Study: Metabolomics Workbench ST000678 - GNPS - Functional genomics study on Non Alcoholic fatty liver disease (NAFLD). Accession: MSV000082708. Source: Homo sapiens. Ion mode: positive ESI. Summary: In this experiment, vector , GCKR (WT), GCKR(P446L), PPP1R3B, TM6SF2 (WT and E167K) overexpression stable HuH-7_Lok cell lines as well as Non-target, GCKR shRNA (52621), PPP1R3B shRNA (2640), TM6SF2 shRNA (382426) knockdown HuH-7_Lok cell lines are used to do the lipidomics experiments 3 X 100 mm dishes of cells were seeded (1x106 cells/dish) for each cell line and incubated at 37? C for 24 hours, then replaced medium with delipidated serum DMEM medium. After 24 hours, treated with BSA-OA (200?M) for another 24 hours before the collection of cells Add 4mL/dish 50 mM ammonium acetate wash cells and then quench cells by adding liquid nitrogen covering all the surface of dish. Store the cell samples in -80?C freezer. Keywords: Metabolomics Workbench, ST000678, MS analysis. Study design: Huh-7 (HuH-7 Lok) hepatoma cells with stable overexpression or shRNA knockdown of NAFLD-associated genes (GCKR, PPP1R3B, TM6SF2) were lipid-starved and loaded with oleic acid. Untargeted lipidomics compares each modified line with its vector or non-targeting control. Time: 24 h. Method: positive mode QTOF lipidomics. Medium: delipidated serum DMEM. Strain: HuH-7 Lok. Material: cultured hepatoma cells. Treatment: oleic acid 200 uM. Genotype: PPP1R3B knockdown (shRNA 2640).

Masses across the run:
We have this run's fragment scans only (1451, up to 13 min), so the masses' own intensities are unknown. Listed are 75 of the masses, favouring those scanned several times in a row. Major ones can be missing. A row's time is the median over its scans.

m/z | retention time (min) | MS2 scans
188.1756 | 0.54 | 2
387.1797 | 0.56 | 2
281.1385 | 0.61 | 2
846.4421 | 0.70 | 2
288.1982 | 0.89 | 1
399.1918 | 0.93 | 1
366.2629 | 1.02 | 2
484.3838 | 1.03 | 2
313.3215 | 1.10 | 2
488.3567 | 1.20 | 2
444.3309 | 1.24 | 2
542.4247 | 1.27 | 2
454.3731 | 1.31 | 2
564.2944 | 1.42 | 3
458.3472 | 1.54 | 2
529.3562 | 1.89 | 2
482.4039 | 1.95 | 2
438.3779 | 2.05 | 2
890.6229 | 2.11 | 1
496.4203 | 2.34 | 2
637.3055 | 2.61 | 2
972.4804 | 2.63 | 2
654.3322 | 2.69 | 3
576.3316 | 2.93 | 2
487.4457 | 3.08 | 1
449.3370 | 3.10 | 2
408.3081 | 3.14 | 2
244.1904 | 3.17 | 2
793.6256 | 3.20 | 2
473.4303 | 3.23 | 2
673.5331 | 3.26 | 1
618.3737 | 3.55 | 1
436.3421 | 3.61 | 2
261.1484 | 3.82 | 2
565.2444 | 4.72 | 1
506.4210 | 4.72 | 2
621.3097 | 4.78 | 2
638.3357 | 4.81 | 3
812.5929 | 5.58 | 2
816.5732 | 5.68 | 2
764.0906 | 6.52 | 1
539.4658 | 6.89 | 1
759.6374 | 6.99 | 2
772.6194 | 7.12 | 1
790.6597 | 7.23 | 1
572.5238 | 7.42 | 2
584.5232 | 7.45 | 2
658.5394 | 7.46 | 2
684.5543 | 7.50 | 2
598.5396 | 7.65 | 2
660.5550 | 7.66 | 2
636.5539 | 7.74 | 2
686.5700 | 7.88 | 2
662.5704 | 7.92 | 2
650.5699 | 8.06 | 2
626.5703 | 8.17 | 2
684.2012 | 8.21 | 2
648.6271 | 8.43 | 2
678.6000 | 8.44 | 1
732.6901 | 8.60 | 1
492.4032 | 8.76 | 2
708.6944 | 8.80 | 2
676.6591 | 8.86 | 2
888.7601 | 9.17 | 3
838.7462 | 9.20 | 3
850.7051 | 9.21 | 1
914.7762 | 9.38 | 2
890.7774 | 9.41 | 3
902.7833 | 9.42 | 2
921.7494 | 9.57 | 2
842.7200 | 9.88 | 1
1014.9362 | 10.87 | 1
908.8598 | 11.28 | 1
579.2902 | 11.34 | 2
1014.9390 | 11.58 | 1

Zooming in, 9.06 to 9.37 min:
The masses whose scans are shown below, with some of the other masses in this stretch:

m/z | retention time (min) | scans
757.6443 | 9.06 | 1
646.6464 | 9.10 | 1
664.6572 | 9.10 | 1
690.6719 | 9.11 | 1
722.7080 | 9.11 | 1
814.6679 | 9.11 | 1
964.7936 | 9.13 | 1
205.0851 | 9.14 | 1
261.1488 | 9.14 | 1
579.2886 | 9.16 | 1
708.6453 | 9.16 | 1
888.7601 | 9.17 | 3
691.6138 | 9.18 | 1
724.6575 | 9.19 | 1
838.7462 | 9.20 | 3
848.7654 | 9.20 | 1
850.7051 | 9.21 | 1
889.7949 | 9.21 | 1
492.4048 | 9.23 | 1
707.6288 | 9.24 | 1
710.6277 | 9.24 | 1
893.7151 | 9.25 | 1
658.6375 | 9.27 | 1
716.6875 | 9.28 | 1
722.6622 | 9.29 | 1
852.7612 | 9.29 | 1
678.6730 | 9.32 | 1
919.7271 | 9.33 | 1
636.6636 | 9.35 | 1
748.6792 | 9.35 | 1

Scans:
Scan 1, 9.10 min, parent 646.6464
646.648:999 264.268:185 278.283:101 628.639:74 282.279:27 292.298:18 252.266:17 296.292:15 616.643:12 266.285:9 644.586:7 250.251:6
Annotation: Ion formula C43H84NO2+; adduct and structure open. Class: Sphingolipids.
Peak formulas, by exact mass:
  264.268 C18H34N+
  266.285 C18H36N+
  278.283 C19H36N+
  282.279 C18H36NO+
  292.298 C20H38N+
  616.643 C42H82NO+ loss of CH2O
  628.639 C43H82NO+ loss of H2O
  646.648 C43H84NO2+ (precursor)

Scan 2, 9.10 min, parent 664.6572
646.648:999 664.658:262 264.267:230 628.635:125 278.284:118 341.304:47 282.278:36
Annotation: C43H86NO3+; most likely C43H85NO3 as [M+H]+. No structure assigned. Class: Sphingolipids.
Peak formulas, by exact mass:
  264.267 C18H34N+
  278.284 C19H36N+
  341.304 C21H41O3+
  628.635 C43H82NO+ loss of 2 H2O
  646.648 C43H84NO2+ loss of H2O
  664.658 C43H86NO3+ (precursor)

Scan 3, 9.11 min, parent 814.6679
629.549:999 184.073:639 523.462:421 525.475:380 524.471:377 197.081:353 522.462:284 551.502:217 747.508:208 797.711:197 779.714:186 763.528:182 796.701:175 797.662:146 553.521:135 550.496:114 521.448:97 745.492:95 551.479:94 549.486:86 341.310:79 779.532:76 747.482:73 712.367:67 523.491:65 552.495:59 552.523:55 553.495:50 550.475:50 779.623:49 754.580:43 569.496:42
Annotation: The ion is best explained as C47H93NO7P+.
Peak formulas, by exact mass:
  184.073 C5H15NO4P+
  197.081 C10H13O4+
  522.462 C29H65NO4P+
  549.486 C35H65O4+
  550.496 C31H69NO4P+
  551.479 C31H68O5P+
  551.502 C35H67O4+
  552.495 C34H66NO4+
  553.521 C35H69O4+

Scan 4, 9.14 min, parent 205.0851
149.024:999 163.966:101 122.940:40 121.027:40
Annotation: [M+H-H2O]+ of C12H14O4; probably Monobutyl phthalate, CCCCOC(=O)c1ccccc1C(=O)O or a near isomer. Class: Benzene and substituted derivatives.
Peak formulas, by exact mass:
  149.024 C8H5O3+ loss of C4H8
Possible structures for C12H14O4 [M+H-H2O]+ (probability):
  Monobutyl phthalate, CCCCOC(=O)c1ccccc1C(=O)O 0.39
  other 0.61

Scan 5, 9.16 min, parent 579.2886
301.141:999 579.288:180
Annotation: Tentative composition C32H44NaO8+. A better scan would help confirm this.
Peak formulas, by exact mass:
  301.141 C16H22NaO4+
  579.288 C32H44NaO8+ (precursor)

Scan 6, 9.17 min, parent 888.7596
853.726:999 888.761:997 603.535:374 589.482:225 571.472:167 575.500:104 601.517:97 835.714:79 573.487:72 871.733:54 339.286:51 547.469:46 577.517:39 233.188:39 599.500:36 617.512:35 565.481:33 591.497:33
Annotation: C55H102NO7+; most likely C55H98O7 as [M+NH4]+. No structure assigned. Class: Glycerolipids.
Peak formulas, by exact mass:
  547.469 C35H63O4+
  571.472 C37H63O4+
  573.487 C37H65O4+
  575.500 C37H67O4+
  589.482 C37H65O5+
  601.517 C39H69O4+
  603.535 C39H71O4+
  835.714 C55H95O5+ loss of 2 H2O + NH3
  853.726 C55H97O6+ loss of H2O + NH3
  871.733 C55H99O7+ loss of NH3
  888.761 C55H102NO7+ (precursor)

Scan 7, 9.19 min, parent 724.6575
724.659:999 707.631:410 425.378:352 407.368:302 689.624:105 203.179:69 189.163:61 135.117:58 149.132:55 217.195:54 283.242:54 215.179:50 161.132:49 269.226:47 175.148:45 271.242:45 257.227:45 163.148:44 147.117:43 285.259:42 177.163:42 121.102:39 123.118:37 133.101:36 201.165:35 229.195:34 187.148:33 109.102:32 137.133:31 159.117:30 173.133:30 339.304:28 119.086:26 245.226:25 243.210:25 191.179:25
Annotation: C48H86NO3+; most likely C48H82O3 as [M+NH4]+. No structure assigned.
Peak formulas, by exact mass:
  109.102 C8H13+
  119.086 C9H11+
  121.102 C9H13+
  123.118 C9H15+
  133.101 C10H13+
  135.117 C10H15+
  137.133 C10H17+
  147.117 C11H15+
  149.132 C11H17+
  159.117 C12H15+
  161.132 C12H17+
  163.148 C12H19+
  173.133 C13H17+
  175.148 C13H19+
  177.163 C13H21+
  187.148 C14H19+
  189.163 C14H21+
  191.179 C14H23+
  201.165 C15H21+
  203.179 C15H23+
  215.179 C16H23+
  217.195 C16H25+
  229.195 C17H25+
  243.210 C18H27+
  245.226 C18H29+
  257.227 C19H29+
  269.226 C20H29+
  271.242 C20H31+
  283.242 C21H31+
  285.259 C21H33+
  339.304 C25H39+
  407.368 C30H47+
  425.378 C30H49O+
  689.624 C48H81O2+ loss of H2O + NH3
  707.631 C48H83O3+ loss of NH3
  724.659 C48H86NO3+ (precursor)

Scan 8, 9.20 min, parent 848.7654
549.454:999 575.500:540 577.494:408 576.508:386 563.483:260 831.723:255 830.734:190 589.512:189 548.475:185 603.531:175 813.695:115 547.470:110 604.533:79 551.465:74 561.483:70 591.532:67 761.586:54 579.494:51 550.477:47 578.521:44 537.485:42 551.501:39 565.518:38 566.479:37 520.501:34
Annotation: Tentative composition C53H102NO6+.
Peak formulas, by exact mass:
  537.485 C34H65O4+
  547.470 C35H63O4+
  549.454 C34H61O5+
  551.465 C34H63O5+
  575.500 C37H67O4+
  576.508 C37H68O4+•
  591.532 C38H71O4+
  603.531 C39H71O4+
  830.734 C53H98O6+•

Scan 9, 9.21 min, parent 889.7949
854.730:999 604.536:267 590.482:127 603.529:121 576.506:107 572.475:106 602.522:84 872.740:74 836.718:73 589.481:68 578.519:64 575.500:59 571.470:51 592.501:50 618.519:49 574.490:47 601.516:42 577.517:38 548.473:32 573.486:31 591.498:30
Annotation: Tentative composition C55H105N2O6+. This ion alone may not settle the call.

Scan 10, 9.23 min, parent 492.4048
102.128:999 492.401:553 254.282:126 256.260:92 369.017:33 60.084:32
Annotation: Small ions: 102.128 C6H16N+. Tentative formulas, best first: C30H54NO4+, score 0.12.

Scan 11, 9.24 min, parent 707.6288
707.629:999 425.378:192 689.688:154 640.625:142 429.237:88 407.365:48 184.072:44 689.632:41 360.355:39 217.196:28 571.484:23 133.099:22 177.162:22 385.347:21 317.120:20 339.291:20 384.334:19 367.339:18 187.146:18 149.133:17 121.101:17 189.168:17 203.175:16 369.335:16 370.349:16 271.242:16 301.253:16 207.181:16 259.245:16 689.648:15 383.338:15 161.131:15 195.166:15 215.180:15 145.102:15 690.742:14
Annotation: Appears at about the same time as scan 7, and together they fit one molecule, C48H82O3, as [M+NH4]+ there and [M+H]+ here. The ion is then C48H83O3+.

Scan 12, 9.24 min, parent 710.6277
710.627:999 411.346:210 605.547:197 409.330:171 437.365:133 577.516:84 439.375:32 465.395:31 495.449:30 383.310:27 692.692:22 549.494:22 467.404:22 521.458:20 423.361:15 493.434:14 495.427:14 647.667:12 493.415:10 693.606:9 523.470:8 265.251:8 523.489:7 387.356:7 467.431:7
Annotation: triacylglycerol; TG 40:1; C43H80O6; [M+NH4]+. Only the total of carbons and double bonds is known.
Peak formulas, by exact mass:
  409.330 C25H45O4+
  411.346 C25H47O4+
  437.365 C27H49O4+
  439.375 C27H51O4+
  465.395 C29H53O4+
  521.458 C33H61O4+ loss of C10H23NO2
  523.470 C33H63O4+ loss of C10H21NO2
  577.516 C37H69O4+ loss of C6H15NO2
  605.547 C39H73O4+ loss of C4H11NO2
  693.606 C43H81O6+ loss of NH3
  710.627 C43H84NO6+ (precursor)

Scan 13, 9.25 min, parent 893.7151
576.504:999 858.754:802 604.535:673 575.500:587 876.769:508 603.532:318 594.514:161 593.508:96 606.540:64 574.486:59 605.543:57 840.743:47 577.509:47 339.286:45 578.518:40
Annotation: Elutes with scan 6, and together they fit one molecule, C55H98O7, as [M+NH4]+ there and [M+Na]+ here. So this ion is probably C55H98NaO7+.

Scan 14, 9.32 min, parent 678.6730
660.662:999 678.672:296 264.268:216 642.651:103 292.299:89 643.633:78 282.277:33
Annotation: A weak lead: Cer 44:1;O2, C44H87NO3, [M+H]+.
Peak formulas, by exact mass:
  264.268 C18H34N+
  292.299 C20H38N+
  642.651 C44H84NO+ loss of 2 H2O
  660.662 C44H86NO2+ loss of H2O
  678.672 C44H88NO3+ (precursor)

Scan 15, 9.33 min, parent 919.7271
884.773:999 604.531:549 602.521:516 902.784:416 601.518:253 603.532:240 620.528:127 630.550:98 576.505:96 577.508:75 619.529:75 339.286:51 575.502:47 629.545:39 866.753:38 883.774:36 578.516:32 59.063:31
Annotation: Tentative composition C57H100NaO7+. This ion alone may not settle the call.
Peak formulas, by exact mass:
  339.286 C19H40NaO3+

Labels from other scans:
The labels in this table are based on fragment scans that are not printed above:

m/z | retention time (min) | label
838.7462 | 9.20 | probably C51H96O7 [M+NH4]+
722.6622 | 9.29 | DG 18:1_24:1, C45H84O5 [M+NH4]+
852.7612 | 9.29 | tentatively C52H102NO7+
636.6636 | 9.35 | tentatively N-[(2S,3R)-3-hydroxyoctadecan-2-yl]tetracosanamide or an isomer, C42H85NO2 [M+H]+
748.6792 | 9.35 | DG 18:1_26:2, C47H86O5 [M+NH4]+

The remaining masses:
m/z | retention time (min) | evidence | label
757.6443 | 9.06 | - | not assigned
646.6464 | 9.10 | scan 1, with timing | probably [M+H-H2O]+ of the molecule that gives 664.6572 (C43H85NO3)
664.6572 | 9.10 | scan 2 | probably C43H85NO3 [M+H]+
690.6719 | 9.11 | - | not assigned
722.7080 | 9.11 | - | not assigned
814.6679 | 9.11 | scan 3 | C47H93NO7P+
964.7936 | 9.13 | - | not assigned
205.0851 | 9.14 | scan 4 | likely Monobutyl phthalate or an isomer, C12H14O4 [M+H-H2O]+, usually a lab contaminant
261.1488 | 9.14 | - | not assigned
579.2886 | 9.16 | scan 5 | tentatively C32H44NaO8+
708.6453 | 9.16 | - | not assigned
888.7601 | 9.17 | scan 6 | probably C55H98O7 [M+NH4]+
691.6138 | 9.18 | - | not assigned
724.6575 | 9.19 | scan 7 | probably C48H82O3 [M+NH4]+
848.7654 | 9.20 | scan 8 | tentatively C53H102NO6+
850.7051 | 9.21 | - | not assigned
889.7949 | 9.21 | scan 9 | tentatively C55H105N2O6+
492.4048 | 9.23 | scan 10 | not assigned
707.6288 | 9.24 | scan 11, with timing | probably [M+H]+ of the molecule that gives 724.6575 (C48H82O3)
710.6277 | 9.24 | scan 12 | TG 40:1, C43H80O6 [M+NH4]+
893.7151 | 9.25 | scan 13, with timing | probably [M+Na]+ of the molecule that gives 888.7601 (C55H98O7)
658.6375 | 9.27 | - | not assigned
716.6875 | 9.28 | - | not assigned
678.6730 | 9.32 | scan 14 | tentatively Cer 44:1;O2, C44H87NO3 [M+H]+
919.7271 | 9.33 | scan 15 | tentatively C57H100NaO7+

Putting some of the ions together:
- At 9.10 min, 2 masses probably come from one molecule, C43H85NO3: 664.6572 [M+H]+ and 646.6464 [M+H-H2O]+.
- At 9.17 min, 2 masses probably come from one molecule, C55H98O7: 888.7601 [M+NH4]+ and 893.7151 [M+Na]+.
- At 9.19 min, 2 masses probably come from one molecule, C48H82O3: 724.6575 [M+NH4]+ and 707.6288 [M+H]+.